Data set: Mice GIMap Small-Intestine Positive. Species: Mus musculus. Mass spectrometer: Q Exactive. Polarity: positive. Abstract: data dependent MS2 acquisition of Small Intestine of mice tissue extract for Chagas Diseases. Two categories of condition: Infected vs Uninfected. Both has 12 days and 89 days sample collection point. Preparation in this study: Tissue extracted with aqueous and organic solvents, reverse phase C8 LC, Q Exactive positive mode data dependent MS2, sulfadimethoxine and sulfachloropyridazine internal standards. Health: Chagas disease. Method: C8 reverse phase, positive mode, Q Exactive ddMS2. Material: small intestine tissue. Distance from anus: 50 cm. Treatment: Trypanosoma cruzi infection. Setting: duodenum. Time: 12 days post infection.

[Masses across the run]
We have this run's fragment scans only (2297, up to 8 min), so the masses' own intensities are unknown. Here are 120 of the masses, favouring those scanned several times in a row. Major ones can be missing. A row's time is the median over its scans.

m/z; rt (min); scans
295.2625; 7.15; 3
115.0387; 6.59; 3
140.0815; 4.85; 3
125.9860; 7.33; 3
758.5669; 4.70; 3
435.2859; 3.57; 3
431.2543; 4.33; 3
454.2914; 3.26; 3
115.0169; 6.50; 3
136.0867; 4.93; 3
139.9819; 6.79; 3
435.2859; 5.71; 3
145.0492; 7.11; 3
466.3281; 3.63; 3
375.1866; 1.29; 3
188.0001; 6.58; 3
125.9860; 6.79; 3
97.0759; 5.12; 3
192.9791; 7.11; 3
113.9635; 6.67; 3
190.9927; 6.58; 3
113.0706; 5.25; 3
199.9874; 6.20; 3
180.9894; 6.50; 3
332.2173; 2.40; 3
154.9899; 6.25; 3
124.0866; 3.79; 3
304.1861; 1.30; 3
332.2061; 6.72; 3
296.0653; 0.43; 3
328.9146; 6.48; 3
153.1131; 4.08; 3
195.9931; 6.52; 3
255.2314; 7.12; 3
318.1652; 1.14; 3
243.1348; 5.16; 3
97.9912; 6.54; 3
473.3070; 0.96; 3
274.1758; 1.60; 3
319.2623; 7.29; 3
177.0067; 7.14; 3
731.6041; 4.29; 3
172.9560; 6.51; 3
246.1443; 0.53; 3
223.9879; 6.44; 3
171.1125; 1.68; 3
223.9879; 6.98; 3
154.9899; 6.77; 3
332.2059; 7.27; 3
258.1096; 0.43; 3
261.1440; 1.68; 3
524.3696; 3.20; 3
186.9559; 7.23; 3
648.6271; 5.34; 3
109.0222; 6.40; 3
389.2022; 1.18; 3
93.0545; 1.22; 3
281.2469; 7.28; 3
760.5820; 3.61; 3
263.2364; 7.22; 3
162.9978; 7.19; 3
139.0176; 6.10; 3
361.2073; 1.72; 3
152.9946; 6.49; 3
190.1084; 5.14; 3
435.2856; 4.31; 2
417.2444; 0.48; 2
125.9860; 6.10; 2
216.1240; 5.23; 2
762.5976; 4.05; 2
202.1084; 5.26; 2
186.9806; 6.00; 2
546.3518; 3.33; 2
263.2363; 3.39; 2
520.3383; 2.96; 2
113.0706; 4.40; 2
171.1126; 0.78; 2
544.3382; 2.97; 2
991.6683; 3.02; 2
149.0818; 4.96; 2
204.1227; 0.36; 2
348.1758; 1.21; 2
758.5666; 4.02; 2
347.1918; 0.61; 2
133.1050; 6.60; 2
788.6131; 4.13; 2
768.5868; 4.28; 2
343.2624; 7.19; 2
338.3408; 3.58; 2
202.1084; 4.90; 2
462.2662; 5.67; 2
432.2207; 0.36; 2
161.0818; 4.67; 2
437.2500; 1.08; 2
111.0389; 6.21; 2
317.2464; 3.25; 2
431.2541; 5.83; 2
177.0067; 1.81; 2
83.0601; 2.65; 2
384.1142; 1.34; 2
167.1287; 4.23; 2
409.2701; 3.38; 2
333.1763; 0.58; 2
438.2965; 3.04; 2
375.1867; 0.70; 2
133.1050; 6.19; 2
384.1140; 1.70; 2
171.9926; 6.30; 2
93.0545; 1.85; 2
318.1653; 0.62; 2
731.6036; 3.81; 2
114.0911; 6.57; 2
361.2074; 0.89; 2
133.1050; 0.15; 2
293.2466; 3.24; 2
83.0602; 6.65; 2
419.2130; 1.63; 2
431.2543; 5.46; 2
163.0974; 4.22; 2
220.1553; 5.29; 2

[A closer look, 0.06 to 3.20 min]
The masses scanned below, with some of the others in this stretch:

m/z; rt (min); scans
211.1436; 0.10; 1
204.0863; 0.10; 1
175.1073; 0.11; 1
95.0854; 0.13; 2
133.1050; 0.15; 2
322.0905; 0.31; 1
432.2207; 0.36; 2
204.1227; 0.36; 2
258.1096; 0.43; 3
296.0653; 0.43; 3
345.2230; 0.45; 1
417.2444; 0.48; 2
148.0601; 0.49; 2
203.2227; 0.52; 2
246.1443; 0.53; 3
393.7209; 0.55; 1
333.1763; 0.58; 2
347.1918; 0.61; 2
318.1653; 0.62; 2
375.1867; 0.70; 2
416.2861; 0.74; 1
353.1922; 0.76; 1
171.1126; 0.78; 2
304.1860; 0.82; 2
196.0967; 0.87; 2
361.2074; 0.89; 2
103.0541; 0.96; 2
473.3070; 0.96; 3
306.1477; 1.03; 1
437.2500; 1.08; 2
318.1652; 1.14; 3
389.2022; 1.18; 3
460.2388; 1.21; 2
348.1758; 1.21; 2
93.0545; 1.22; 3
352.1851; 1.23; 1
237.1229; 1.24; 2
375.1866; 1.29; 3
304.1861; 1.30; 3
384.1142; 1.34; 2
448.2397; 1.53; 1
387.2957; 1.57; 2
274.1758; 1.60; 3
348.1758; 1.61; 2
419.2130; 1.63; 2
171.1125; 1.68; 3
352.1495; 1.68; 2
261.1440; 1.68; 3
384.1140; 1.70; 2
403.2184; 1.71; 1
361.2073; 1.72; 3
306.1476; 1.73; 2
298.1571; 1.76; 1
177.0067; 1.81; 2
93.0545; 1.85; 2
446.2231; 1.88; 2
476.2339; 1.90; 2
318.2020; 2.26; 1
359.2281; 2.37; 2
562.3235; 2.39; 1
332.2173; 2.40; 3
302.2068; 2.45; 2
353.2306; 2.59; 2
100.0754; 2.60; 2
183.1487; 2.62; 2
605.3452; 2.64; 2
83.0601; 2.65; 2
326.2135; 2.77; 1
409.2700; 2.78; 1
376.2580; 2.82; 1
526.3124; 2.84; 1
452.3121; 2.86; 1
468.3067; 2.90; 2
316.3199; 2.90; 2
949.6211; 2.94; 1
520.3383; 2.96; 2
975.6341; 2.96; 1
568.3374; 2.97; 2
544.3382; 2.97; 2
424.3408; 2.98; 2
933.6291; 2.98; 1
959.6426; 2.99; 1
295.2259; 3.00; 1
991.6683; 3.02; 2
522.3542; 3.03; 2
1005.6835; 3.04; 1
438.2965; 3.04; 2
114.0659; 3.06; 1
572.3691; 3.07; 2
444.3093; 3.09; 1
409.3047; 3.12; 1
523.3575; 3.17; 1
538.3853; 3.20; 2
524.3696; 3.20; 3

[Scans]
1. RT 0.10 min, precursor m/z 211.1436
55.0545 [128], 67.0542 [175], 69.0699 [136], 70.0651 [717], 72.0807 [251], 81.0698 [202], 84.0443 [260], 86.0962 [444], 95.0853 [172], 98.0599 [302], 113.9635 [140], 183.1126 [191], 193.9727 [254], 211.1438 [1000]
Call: Ion C11H19N2O2+, likely [M+H]+ of C11H18N2O2; structure open. Confidence 0.98. Class: Carboxylic acids and derivatives.
Peak formulas, by exact mass:
55.0545 = C4H7+
67.0542 = C5H7+
69.0699 = C5H9+
70.0651 = C4H8N+
72.0807 = C4H10N+
81.0698 = C6H9+
84.0443 = C4H6NO+
86.0962 = C5H12N+
95.0853 = C7H11+
98.0599 = C5H8NO+
183.1126 = C9H15N2O2+
211.1438 = C11H19N2O2+ precursor
Possible structures for C11H18N2O2 [M+H]+ (probability):
Cyclo(proline-leucine), CC(C)CC1NC(=O)C2CCCN2C1=O, p=0.30
3-butan-2-yl-6-cyclopropylpiperazine-2,5-dione, CCC(C)C1NC(=O)C(C2CC2)NC1=O, p=0.03
not listed, p=0.67

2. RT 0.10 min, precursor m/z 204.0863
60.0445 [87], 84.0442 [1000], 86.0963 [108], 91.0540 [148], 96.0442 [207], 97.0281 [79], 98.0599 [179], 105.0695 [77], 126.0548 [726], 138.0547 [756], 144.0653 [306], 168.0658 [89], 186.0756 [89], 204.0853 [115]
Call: [M+H-H2O]+, C8H15NO6, CC(O)=NC1C(O)OC(CO)C(O)C1O, N-acetylglucosamine [level 2] Ambiguous: N-Acetyl-D-Mannosamine (CC(=O)NC(C=O)C(O)C(O)C(O)CO) fits too. Belongs to Organic oxygen compounds > Organooxygen compounds.
Peak formulas, by exact mass:
60.0445 = C2H6NO+
84.0442 = C4H6NO+
86.0963 = C5H12N+
96.0442 = C5H6NO+
97.0281 = C5H5O2+
98.0599 = C5H8NO+
126.0548 = C6H8NO2+
138.0547 = C7H8NO2+
144.0653 = C6H10NO3+
168.0658 = C8H10NO3+
186.0756 = C8H12NO4+
204.0853 = C8H14NO5+ precursor

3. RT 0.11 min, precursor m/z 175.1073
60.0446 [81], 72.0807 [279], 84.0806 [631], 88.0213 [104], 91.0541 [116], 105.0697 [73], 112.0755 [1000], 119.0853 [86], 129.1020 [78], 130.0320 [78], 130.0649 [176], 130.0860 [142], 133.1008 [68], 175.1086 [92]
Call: The ion is C7H15N2O3+. Confidence 1.00. Class: Carboxylic acids and derivatives.
Peak formulas, by exact mass:
60.0446 = C2H6NO+
72.0807 = C4H10N+
84.0806 = C5H10N+
112.0755 = C6H10NO+
129.1020 = C6H13N2O+
130.0860 = C6H12NO2+
175.1086 = C7H15N2O3+ precursor

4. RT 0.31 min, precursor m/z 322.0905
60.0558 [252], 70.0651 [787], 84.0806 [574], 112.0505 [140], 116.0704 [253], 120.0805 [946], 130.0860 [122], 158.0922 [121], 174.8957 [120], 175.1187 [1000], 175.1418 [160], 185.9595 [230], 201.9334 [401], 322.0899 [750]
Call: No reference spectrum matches. No confident formula. Low-mass fragments fit 158.0922 C6H12N3O2+, 130.0860 C6H12NO2+, 120.0805 C8H10N+, 116.0704 C5H10NO2+, 112.0505 C4H6N3O+, 84.0806 C5H10N+, 70.0651 C4H8N+.

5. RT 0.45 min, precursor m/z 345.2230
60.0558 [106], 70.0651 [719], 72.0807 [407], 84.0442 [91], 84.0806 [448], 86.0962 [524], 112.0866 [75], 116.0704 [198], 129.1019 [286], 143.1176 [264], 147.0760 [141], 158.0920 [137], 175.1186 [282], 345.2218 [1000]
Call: Level 3: related to the [M+H]+ ion of leucylisoleucylarginine, CCC(C)C(NC(=O)C(N)CC(C)C)C(=O)NC(CCCN=C(N)N)C(=O)O, with -C4H8 (-56.0626 Da). That gives C14H28N6O4 ([M+H]+). The scaffold is a hypothesis.
Peak formulas, by exact mass:
70.0651 = C4H8N+
72.0807 = C4H10N+
84.0442 = C4H6NO+
84.0806 = C5H10N+
86.0962 = C5H12N+
112.0866 = C5H10N3+
116.0704 = C5H10NO2+
129.1019 = C6H13N2O+
143.1176 = C7H15N2O+
158.0920 = C6H12N3O2+
175.1186 = C6H15N4O2+
345.2218 = C14H29N6O4+ precursor

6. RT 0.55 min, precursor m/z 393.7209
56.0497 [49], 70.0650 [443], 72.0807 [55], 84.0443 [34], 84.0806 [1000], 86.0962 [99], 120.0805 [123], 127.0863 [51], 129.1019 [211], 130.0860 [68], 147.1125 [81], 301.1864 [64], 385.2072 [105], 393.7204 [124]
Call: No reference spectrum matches. No confident formula. Low-mass fragments fit 147.1125 C6H15N2O2+, 130.0860 C6H12NO2+, 129.1019 C6H13N2O+, 127.0863 C6H11N2O+, 120.0805 C8H10N+, 86.0962 C5H12N+, 84.0806 C5H10N+, 72.0807 C4H10N+, 70.0650 C4H8N+.

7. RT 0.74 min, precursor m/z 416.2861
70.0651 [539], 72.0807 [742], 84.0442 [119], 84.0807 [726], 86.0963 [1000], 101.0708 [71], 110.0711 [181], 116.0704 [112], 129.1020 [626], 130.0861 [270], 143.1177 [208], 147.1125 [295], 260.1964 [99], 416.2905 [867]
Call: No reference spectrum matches. Tentative formulas, best first: C19H38N5O5+ 0.37. Low-mass fragments fit 147.1125 C6H15N2O2+, 143.1177 C7H15N2O+, 130.0861 C6H12NO2+, 129.1020 C6H13N2O+, 116.0704 C5H10NO2+, 110.0711 C5H8N3+, 101.0708 C4H9N2O+, 86.0963 C5H12N+, 84.0807 C5H10N+, 84.0442 C4H6NO+, 72.0807 C4H10N+, 70.0651 C4H8N+.

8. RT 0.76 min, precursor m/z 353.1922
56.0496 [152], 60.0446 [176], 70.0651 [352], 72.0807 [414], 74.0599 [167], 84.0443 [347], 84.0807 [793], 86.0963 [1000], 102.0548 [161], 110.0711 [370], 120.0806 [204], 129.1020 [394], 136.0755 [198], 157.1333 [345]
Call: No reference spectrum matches. Tentative formulas, best first: C15H25N6O4+ 0.32. Low-mass fragments fit 157.1333 C8H17N2O+, 136.0755 C8H10NO+, 129.1020 C6H13N2O+, 120.0806 C8H10N+, 110.0711 C5H8N3+, 102.0548 C4H8NO2+, 86.0963 C5H12N+, 84.0807 C5H10N+, 84.0443 C4H6NO+, 74.0599 C3H8NO+, 72.0807 C4H10N+, 70.0651 C4H8N+, 60.0446 C2H6NO+, 56.0496 C3H6N+.

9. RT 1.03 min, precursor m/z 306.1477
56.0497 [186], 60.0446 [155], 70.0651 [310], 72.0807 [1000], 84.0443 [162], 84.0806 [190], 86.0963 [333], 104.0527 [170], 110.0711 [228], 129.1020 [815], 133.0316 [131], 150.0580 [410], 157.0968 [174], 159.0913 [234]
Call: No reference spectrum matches. Tentative formulas, best first: C12H24N3O4S+ 0.82. The first would be C12H23N3O4S as [M+H]+. If C12H24N3O4S+: assigned product ions: 159.0913 C10H11N2+, 157.0968 C7H13N2O2+, 150.0580 C5H12NO2S+, 133.0316 C5H9O2S+, 129.1020 C6H13N2O+, 110.0711 C5H8N3+, 104.0527 C4H10NS+, 86.0963 C5H12N+, 84.0806 C5H10N+, 84.0443 C4H6NO+, 72.0807 C4H10N+, 70.0651 C4H8N+, 60.0446 C2H6NO+, 56.0497 C3H6N+.

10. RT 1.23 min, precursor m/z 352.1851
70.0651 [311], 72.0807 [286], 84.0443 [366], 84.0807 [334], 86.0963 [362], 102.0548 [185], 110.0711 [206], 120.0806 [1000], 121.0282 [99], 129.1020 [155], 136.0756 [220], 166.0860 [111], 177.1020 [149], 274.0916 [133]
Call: Ion C17H26N3O5+, likely [M+H]+ of C17H25N3O5; structure open. Confidence 0.76.
Peak formulas, by exact mass:
70.0651 = C4H8N+
72.0807 = C4H10N+
84.0443 = C4H6NO+
84.0807 = C5H10N+
86.0963 = C5H12N+
102.0548 = C4H8NO2+
110.0711 = C5H8N3+
120.0806 = C8H10N+
121.0282 = C7H5O2+
129.1020 = C6H13N2O+
136.0756 = C8H10NO+
166.0860 = C9H12NO2+
177.1020 = C10H13N2O+

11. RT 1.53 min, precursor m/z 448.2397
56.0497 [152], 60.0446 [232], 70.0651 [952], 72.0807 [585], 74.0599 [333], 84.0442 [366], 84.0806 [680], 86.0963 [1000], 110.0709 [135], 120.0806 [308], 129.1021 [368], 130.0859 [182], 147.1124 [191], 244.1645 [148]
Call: Ion formula probably C18H34N5O8+. Confidence 0.55.
Peak formulas, by exact mass:
56.0497 = C3H6N+
60.0446 = C2H6NO+
70.0651 = C4H8N+
72.0807 = C4H10N+
74.0599 = C3H8NO+
84.0442 = C4H6NO+
84.0806 = C5H10N+
86.0963 = C5H12N+
110.0709 = C5H8N3+
120.0806 = C8H10N+
129.1021 = C6H13N2O+
130.0859 = C6H12NO2+
147.1124 = C6H15N2O2+
244.1645 = C11H22N3O3+

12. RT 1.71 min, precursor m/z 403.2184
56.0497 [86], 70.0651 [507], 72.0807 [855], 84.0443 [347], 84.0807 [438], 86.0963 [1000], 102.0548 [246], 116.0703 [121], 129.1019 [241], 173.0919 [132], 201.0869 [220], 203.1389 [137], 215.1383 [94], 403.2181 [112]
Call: Ion C17H31N4O7+, likely [M+H]+ of C17H30N4O7; structure open. This scan alone may not settle the call. Confidence 0.91.
Peak formulas, by exact mass:
56.0497 = C3H6N+
70.0651 = C4H8N+
72.0807 = C4H10N+
84.0443 = C4H6NO+
84.0807 = C5H10N+
86.0963 = C5H12N+
102.0548 = C4H8NO2+
116.0703 = C5H10NO2+
129.1019 = C6H13N2O+
173.0919 = C7H13N2O3+
201.0869 = C8H13N2O4+
203.1389 = C9H19N2O3+
215.1383 = C10H19N2O3+
403.2181 = C17H31N4O7+ precursor

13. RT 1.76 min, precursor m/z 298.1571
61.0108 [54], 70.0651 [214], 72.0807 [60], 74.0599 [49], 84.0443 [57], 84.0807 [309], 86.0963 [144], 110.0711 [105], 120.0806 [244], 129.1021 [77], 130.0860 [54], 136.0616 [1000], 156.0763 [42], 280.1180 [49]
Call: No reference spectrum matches. No confident formula. Low-mass fragments fit 130.0860 C6H12NO2+, 129.1021 C6H13N2O+, 120.0806 C8H10N+, 110.0711 C5H8N3+, 86.0963 C5H12N+, 84.0807 C5H10N+, 84.0443 C4H6NO+, 72.0807 C4H10N+, 70.0651 C4H8N+.

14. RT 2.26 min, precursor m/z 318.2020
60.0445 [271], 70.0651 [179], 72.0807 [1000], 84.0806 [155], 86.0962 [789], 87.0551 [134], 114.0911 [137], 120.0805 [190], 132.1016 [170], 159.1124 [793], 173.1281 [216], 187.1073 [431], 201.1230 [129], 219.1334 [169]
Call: Ion C14H28N3O5+, likely [M+H]+ of C14H27N3O5; structure open. Confidence 0.96. Class: Carboxylic acids and derivatives.
Peak formulas, by exact mass:
60.0445 = C2H6NO+
70.0651 = C4H8N+
72.0807 = C4H10N+
84.0806 = C5H10N+
86.0962 = C5H12N+
87.0551 = C3H7N2O+
114.0911 = C6H12NO+
120.0805 = C8H10N+
132.1016 = C6H14NO2+
159.1124 = C7H15N2O2+
173.1281 = C8H17N2O2+
187.1073 = C8H15N2O3+
201.1230 = C9H17N2O3+
219.1334 = C9H19N2O4+
Possible structures for C14H27N3O5 [M+H]+ (probability):
Ser-Val-Ile, CCC(C)C(NC(=O)C(NC(=O)C(N)CO)C(C)C)C(=O)O, p=0.20
Ser-Val-Leu, CC(C)CC(NC(=O)C(NC(=O)C(N)CO)C(C)C)C(=O)O, p=0.15
Ser-Leu-Val, CC(C)CC(NC(=O)C(N)CO)C(=O)NC(C(=O)O)C(C)C, p=0.07
not listed, p=0.58

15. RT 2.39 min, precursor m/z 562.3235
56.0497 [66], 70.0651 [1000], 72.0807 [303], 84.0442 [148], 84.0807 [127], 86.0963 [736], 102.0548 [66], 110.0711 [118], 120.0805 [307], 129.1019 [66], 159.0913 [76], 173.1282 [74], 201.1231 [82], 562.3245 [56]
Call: The ion is C28H44N5O7+. Confidence 0.94. Class: Polypeptides. This scan alone may not settle the call.
Peak formulas, by exact mass:
56.0497 = C3H6N+
70.0651 = C4H8N+
72.0807 = C4H10N+
84.0442 = C4H6NO+
84.0807 = C5H10N+
86.0963 = C5H12N+
102.0548 = C4H8NO2+
110.0711 = C5H8N3+
120.0805 = C8H10N+
129.1019 = C6H13N2O+
159.0913 = C10H11N2+
173.1282 = C8H17N2O2+
201.1231 = C9H17N2O3+
562.3245 = C28H44N5O7+ precursor

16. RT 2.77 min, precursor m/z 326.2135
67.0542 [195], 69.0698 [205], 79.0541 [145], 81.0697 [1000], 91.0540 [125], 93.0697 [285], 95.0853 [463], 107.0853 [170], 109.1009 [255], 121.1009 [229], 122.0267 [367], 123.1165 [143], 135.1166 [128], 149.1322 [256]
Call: Tentatively S-farnesylcysteine, CC(C)=CCCC(C)=CCCC(C)=CCSCC(N)C(=O)O (C18H31NO2S, [M+H]+). Confidence 0.69. Class: Prenol lipids.
Peak formulas, by exact mass:
67.0542 = C5H7+
69.0698 = C5H9+
79.0541 = C6H7+
81.0697 = C6H9+
91.0540 = C7H7+
93.0697 = C7H9+
95.0853 = C7H11+
107.0853 = C8H11+
109.1009 = C8H13+
121.1009 = C9H13+
122.0267 = C3H8NO2S+
123.1165 = C9H15+
135.1166 = C10H15+
149.1322 = C11H17+
Possible structures for C18H31NO2S [M+H]+ (probability):
S-farnesylcysteine, CC(C)=CCCC(C)=CCCC(C)=CCSCC(N)C(=O)O, p=0.69
CC(C)=CCCC(C)=CCCC(C)=CCNC(CS)C(=O)O, p=0.08
not listed, p=0.23

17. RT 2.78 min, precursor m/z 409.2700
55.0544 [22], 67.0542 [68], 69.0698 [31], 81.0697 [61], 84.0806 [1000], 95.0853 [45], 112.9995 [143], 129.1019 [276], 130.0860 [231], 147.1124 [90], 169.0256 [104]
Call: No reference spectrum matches. No confident formula. Low-mass fragments fit 147.1124 C6H15N2O2+, 130.0860 C6H12NO2+, 129.1019 C6H13N2O+, 84.0806 C5H10N+, 81.0697 C6H9+, 67.0542 C5H7+.

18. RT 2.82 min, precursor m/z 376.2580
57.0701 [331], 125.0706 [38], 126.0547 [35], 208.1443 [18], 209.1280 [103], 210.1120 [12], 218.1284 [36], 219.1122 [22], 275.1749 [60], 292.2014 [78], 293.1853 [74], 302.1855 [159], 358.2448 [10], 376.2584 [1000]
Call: Likely CC(C)(C)C(=O)Nc1cc(NC(=O)C(C)(C)C)cc(NC(=O)C(C)(C)C)c1 (C21H33N3O3, [M+H]+). Confidence 0.75. Class: Benzene and substituted derivatives.
Peak formulas, by exact mass:
57.0701 = C4H9+ (piece *C(C)(C)C)
125.0706 = C6H9N2O+
126.0547 = C6H8NO2+
208.1443 = C11H18N3O+
209.1280 = C11H17N2O2+
218.1284 = C12H16N3O+
219.1122 = C12H15N2O2+
275.1749 = C16H23N2O2+ (piece *c1cc(NC(=O)C(C)(C)C)cc(NC(=O)C(C)(C)C)c1)
292.2014 = C16H26N3O2+ (piece *Nc1cc(NC(=O)C(C)(C)C)cc(NC(=O)C(C)(C)C)c1)
293.1853 = C16H25N2O3+
302.1855 = C17H24N3O2+
376.2584 = C21H34N3O3+ precursor
Possible structures for C21H33N3O3 [M+H]+ (probability):
CC(C)(C)C(=O)Nc1cc(NC(=O)C(C)(C)C)cc(NC(=O)C(C)(C)C)c1, p=0.75
not listed, p=0.25

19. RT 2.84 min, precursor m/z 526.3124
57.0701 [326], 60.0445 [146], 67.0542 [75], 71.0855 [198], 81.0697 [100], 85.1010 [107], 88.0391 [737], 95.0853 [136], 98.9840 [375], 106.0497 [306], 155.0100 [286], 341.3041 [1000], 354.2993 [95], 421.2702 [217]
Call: Tentatively the lipid LPS 18:0 (C24H48NO9P, [M+H]+). Confidence 0.70.
Peak formulas, by exact mass:
57.0701 = C4H9+
60.0445 = C2H6NO+
67.0542 = C5H7+
71.0855 = C5H11+
81.0697 = C6H9+
85.1010 = C6H13+
88.0391 = C3H6NO2+
95.0853 = C7H11+
98.9840 = H4O4P+
106.0497 = C3H8NO3+
155.0100 = C3H8O5P+
341.3041 = C21H41O3+
354.2993 = C21H40NO3+
421.2702 = C21H42O6P+

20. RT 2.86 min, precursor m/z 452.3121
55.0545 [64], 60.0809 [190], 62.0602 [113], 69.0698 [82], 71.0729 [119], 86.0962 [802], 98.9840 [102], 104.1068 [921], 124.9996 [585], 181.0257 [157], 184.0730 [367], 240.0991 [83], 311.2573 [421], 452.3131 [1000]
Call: Ion C22H47NO6P+, likely [M+H]+ of C22H46NO6P; structure open. Confidence 0.97. Class: Glycerophospholipids.
Peak formulas, by exact mass:
55.0545 = C4H7+
60.0809 = C3H10N+
62.0602 = C2H8NO+
69.0698 = C5H9+
86.0962 = C5H12N+
98.9840 = H4O4P+
104.1068 = C5H14NO+
124.9996 = C2H6O4P+
181.0257 = C5H10O5P+
184.0730 = C5H15NO4P+
240.0991 = C8H19NO5P+
311.2573 = C19H35O3+
452.3131 = C22H47NO6P+ precursor

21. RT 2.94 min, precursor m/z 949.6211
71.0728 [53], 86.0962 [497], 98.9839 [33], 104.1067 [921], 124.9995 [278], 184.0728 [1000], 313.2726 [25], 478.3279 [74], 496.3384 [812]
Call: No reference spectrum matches. No confident formula. Low-mass fragments fit 104.1067 C5H14NO+, 86.0962 C5H12N+.

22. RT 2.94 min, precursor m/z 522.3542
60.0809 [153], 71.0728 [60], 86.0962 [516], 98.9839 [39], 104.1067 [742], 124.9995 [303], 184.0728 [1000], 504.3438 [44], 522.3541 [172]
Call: Level 3: LPC 18:1 | C26H52NO7P | [M+H]+.
Peak formulas, by exact mass:
60.0809 = C3H10N+
86.0962 = C5H12N+
104.1067 = C5H14NO+
124.9995 = C2H6O4P+
184.0728 = C5H15NO4P+
504.3438 = C26H51NO6P+
522.3541 = C26H53NO7P+ precursor

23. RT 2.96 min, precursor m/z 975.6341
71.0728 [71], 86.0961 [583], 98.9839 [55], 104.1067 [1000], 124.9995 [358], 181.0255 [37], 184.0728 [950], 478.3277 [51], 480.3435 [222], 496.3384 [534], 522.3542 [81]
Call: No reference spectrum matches. No confident formula. Low-mass fragments fit 104.1067 C5H14NO+, 86.0961 C5H12N+.

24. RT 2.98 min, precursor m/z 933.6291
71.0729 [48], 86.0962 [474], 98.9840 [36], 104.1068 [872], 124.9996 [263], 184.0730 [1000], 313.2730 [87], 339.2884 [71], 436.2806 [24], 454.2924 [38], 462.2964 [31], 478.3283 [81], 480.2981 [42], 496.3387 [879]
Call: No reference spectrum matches. No confident formula. Low-mass fragments fit 104.1068 C5H14NO+, 86.0962 C5H12N+.

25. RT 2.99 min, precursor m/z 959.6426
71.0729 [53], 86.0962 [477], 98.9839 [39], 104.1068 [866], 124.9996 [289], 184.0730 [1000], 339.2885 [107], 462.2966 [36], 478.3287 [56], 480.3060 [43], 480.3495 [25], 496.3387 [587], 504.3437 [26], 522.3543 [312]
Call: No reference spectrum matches. No confident formula. Low-mass fragments fit 104.1068 C5H14NO+, 86.0962 C5H12N+.

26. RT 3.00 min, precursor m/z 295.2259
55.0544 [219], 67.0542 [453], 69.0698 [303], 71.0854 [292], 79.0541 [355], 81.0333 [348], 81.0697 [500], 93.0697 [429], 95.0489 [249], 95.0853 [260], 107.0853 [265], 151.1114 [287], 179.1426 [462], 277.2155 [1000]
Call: Tentatively the lipid FA 18:3;O (C18H30O3, [M+H]+). Confidence 0.55.
Peak formulas, by exact mass:
55.0544 = C4H7+
67.0542 = C5H7+
69.0698 = C5H9+
71.0854 = C5H11+
79.0541 = C6H7+
81.0333 = C5H5O+
81.0697 = C6H9+
93.0697 = C7H9+
95.0489 = C6H7O+
95.0853 = C7H11+
107.0853 = C8H11+
151.1114 = C10H15O+
179.1426 = C12H19O+
277.2155 = C18H29O2+

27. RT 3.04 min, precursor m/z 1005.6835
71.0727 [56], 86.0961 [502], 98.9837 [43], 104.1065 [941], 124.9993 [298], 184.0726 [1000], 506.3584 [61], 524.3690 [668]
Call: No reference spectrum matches. No confident formula. Low-mass fragments fit 104.1065 C5H14NO+, 86.0961 C5H12N+.

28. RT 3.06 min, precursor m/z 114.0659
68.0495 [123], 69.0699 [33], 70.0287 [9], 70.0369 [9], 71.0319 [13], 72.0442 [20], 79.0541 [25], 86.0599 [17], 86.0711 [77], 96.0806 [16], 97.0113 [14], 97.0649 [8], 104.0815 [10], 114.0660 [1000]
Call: The ion is C4H8N3O+.

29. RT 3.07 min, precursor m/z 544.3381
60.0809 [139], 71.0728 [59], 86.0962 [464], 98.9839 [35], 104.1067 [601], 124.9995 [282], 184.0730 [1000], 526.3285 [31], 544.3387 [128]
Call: Comes out with scan 22, and the two masses fit one molecule, C26H52NO7P, as [M+H]+ there and [M+Na]+ here. That would make the ion C26H52NNaO7P+.
Peak formulas, by exact mass:
60.0809 = C3H10N+
86.0962 = C5H12N+
104.1067 = C5H14NO+
544.3387 = C26H52NNaO7P+ precursor

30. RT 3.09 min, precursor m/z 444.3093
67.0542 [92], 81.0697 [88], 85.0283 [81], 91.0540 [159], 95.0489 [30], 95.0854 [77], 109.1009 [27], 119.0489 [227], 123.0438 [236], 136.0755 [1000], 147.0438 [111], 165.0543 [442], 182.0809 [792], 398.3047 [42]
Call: Tentatively the lipid FA 18:2 amide of tyrosine (C27H41NO4, [M+H]+). Confidence 0.59.
Peak formulas, by exact mass:
67.0542 = C5H7+
81.0697 = C6H9+
85.0283 = C4H5O2+
91.0540 = C7H7+
95.0854 = C7H11+
119.0489 = C8H7O+
123.0438 = C7H7O2+
136.0755 = C8H10NO+
147.0438 = C9H7O2+
165.0543 = C9H9O3+
182.0809 = C9H12NO3+
398.3047 = C26H40NO2+

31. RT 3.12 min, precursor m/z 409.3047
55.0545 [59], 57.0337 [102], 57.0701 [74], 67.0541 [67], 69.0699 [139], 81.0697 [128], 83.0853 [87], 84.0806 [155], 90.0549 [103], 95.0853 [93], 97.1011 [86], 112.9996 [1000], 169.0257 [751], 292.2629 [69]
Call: The ion is C23H41N2O4+. This scan alone may not settle the call.

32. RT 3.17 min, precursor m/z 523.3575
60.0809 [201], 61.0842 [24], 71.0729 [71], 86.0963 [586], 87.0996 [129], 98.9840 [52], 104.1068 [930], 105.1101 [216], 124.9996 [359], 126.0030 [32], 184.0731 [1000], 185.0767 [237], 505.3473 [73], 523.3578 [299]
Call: The ion is C26H53NO7P+. Confidence 0.98. Class: Glycerophospholipids. The selected precursor is its M+1 isotope peak.

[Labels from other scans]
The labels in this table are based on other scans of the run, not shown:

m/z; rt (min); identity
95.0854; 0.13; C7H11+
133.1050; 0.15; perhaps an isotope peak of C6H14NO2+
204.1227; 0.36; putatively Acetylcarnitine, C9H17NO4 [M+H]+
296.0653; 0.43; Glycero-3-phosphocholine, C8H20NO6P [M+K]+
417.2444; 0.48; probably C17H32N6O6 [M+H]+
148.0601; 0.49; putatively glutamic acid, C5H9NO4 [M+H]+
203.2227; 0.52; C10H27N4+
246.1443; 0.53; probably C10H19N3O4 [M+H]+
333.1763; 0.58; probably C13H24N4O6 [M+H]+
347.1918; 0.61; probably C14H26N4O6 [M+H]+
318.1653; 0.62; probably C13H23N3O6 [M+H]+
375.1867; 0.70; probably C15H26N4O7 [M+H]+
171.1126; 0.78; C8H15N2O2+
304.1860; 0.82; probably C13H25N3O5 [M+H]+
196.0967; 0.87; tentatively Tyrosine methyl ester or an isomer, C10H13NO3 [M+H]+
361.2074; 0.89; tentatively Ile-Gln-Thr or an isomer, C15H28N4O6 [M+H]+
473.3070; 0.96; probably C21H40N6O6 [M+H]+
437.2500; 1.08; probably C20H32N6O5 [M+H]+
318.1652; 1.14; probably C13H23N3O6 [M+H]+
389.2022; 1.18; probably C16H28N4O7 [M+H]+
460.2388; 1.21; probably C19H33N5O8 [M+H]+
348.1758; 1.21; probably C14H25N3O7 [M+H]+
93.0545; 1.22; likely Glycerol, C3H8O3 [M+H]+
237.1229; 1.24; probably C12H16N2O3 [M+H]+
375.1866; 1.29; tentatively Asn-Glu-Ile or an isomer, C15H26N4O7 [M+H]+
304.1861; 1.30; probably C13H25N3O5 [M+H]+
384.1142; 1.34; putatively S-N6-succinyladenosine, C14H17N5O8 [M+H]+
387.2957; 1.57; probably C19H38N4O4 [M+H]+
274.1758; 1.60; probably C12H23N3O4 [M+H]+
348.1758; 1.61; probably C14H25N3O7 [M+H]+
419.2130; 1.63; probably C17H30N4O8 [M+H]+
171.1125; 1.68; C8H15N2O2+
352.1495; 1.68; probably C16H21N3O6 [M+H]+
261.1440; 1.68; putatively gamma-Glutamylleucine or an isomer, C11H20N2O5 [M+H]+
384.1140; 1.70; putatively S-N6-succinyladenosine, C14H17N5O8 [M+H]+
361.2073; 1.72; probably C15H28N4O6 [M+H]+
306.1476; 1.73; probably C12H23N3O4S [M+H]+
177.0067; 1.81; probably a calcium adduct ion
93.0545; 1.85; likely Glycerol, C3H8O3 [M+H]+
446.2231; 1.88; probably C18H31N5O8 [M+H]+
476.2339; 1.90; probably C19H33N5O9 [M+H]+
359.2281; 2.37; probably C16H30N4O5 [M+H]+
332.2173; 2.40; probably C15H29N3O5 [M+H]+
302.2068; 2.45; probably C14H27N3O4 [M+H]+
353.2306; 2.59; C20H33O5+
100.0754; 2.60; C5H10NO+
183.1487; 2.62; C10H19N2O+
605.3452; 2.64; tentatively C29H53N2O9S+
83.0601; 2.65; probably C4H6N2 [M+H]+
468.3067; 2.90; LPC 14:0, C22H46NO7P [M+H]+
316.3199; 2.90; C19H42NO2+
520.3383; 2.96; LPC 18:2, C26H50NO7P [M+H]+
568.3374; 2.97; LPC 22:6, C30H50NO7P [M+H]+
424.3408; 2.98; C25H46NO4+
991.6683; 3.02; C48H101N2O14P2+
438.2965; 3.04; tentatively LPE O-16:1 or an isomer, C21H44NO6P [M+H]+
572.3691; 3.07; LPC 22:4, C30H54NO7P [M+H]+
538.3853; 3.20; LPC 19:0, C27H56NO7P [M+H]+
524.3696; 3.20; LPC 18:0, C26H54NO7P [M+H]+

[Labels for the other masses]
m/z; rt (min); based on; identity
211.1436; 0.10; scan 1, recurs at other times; probably C11H18N2O2 [M+H]+ (perhaps background, or a peak's tail)
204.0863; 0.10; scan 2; putatively N-acetylglucosamine or an isomer, C8H15NO6 [M+H-H2O]+
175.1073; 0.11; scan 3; C7H15N2O3+
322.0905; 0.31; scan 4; unknown
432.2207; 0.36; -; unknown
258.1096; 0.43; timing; probably [M+H]+ of the molecule that gives 296.0653 (Glycero-3-phosphocholine)
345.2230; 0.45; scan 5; probably C14H28N6O4 [M+H]+
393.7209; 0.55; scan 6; unknown
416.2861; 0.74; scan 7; unknown
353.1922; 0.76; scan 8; unknown
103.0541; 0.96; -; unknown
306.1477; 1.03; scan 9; unknown
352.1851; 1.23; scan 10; probably C17H25N3O5 [M+H]+
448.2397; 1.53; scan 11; tentatively C18H34N5O8+
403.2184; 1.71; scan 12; probably C17H30N4O7 [M+H]+
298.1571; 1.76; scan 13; unknown
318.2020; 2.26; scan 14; probably C14H27N3O5 [M+H]+
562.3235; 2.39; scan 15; probably C28H44N5O7+
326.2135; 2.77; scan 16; tentatively S-farnesylcysteine, C18H31NO2S [M+H]+
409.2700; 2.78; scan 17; unknown
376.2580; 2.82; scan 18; likely CC(C)(C)C(=O)Nc1cc(NC(=O)C(C)(C)C)cc(NC(=O)C(C)(C)C)c1, C21H33N3O3 [M+H]+, usually a lab contaminant
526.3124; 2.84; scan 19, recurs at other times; tentatively LPS 18:0, C24H48NO9P [M+H]+ (perhaps background, or a peak's tail)
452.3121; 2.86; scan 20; probably C22H46NO6P [M+H]+
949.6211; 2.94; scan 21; unknown
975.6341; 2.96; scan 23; unknown
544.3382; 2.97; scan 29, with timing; probably [M+Na]+ of the molecule that gives 522.3542 (LPC 18:1)
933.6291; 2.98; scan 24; unknown
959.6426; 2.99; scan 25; unknown
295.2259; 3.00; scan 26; tentatively FA 18:3;O, C18H30O3 [M+H]+
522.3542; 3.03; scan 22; LPC 18:1, C26H52NO7P [M+H]+
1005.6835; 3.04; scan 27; unknown
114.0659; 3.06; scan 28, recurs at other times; probably C4H8N3O+ (perhaps background, or a peak's tail)
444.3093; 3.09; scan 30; tentatively FA 18:2 amide of tyrosine, C27H41NO4 [M+H]+
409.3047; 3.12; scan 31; probably C23H41N2O4+
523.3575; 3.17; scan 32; perhaps an isotope peak of C26H53NO7P+

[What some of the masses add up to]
- At 0.43 min, 2 masses probably come from one molecule, Glycero-3-phosphocholine (C8H20NO6P): 296.0653 [M+K]+ and 258.1096 [M+H]+.
- At 3.03 min, 2 masses probably come from one molecule, LPC 18:1 (C26H52NO7P): 522.3542 [M+H]+ and 544.3382 [M+Na]+.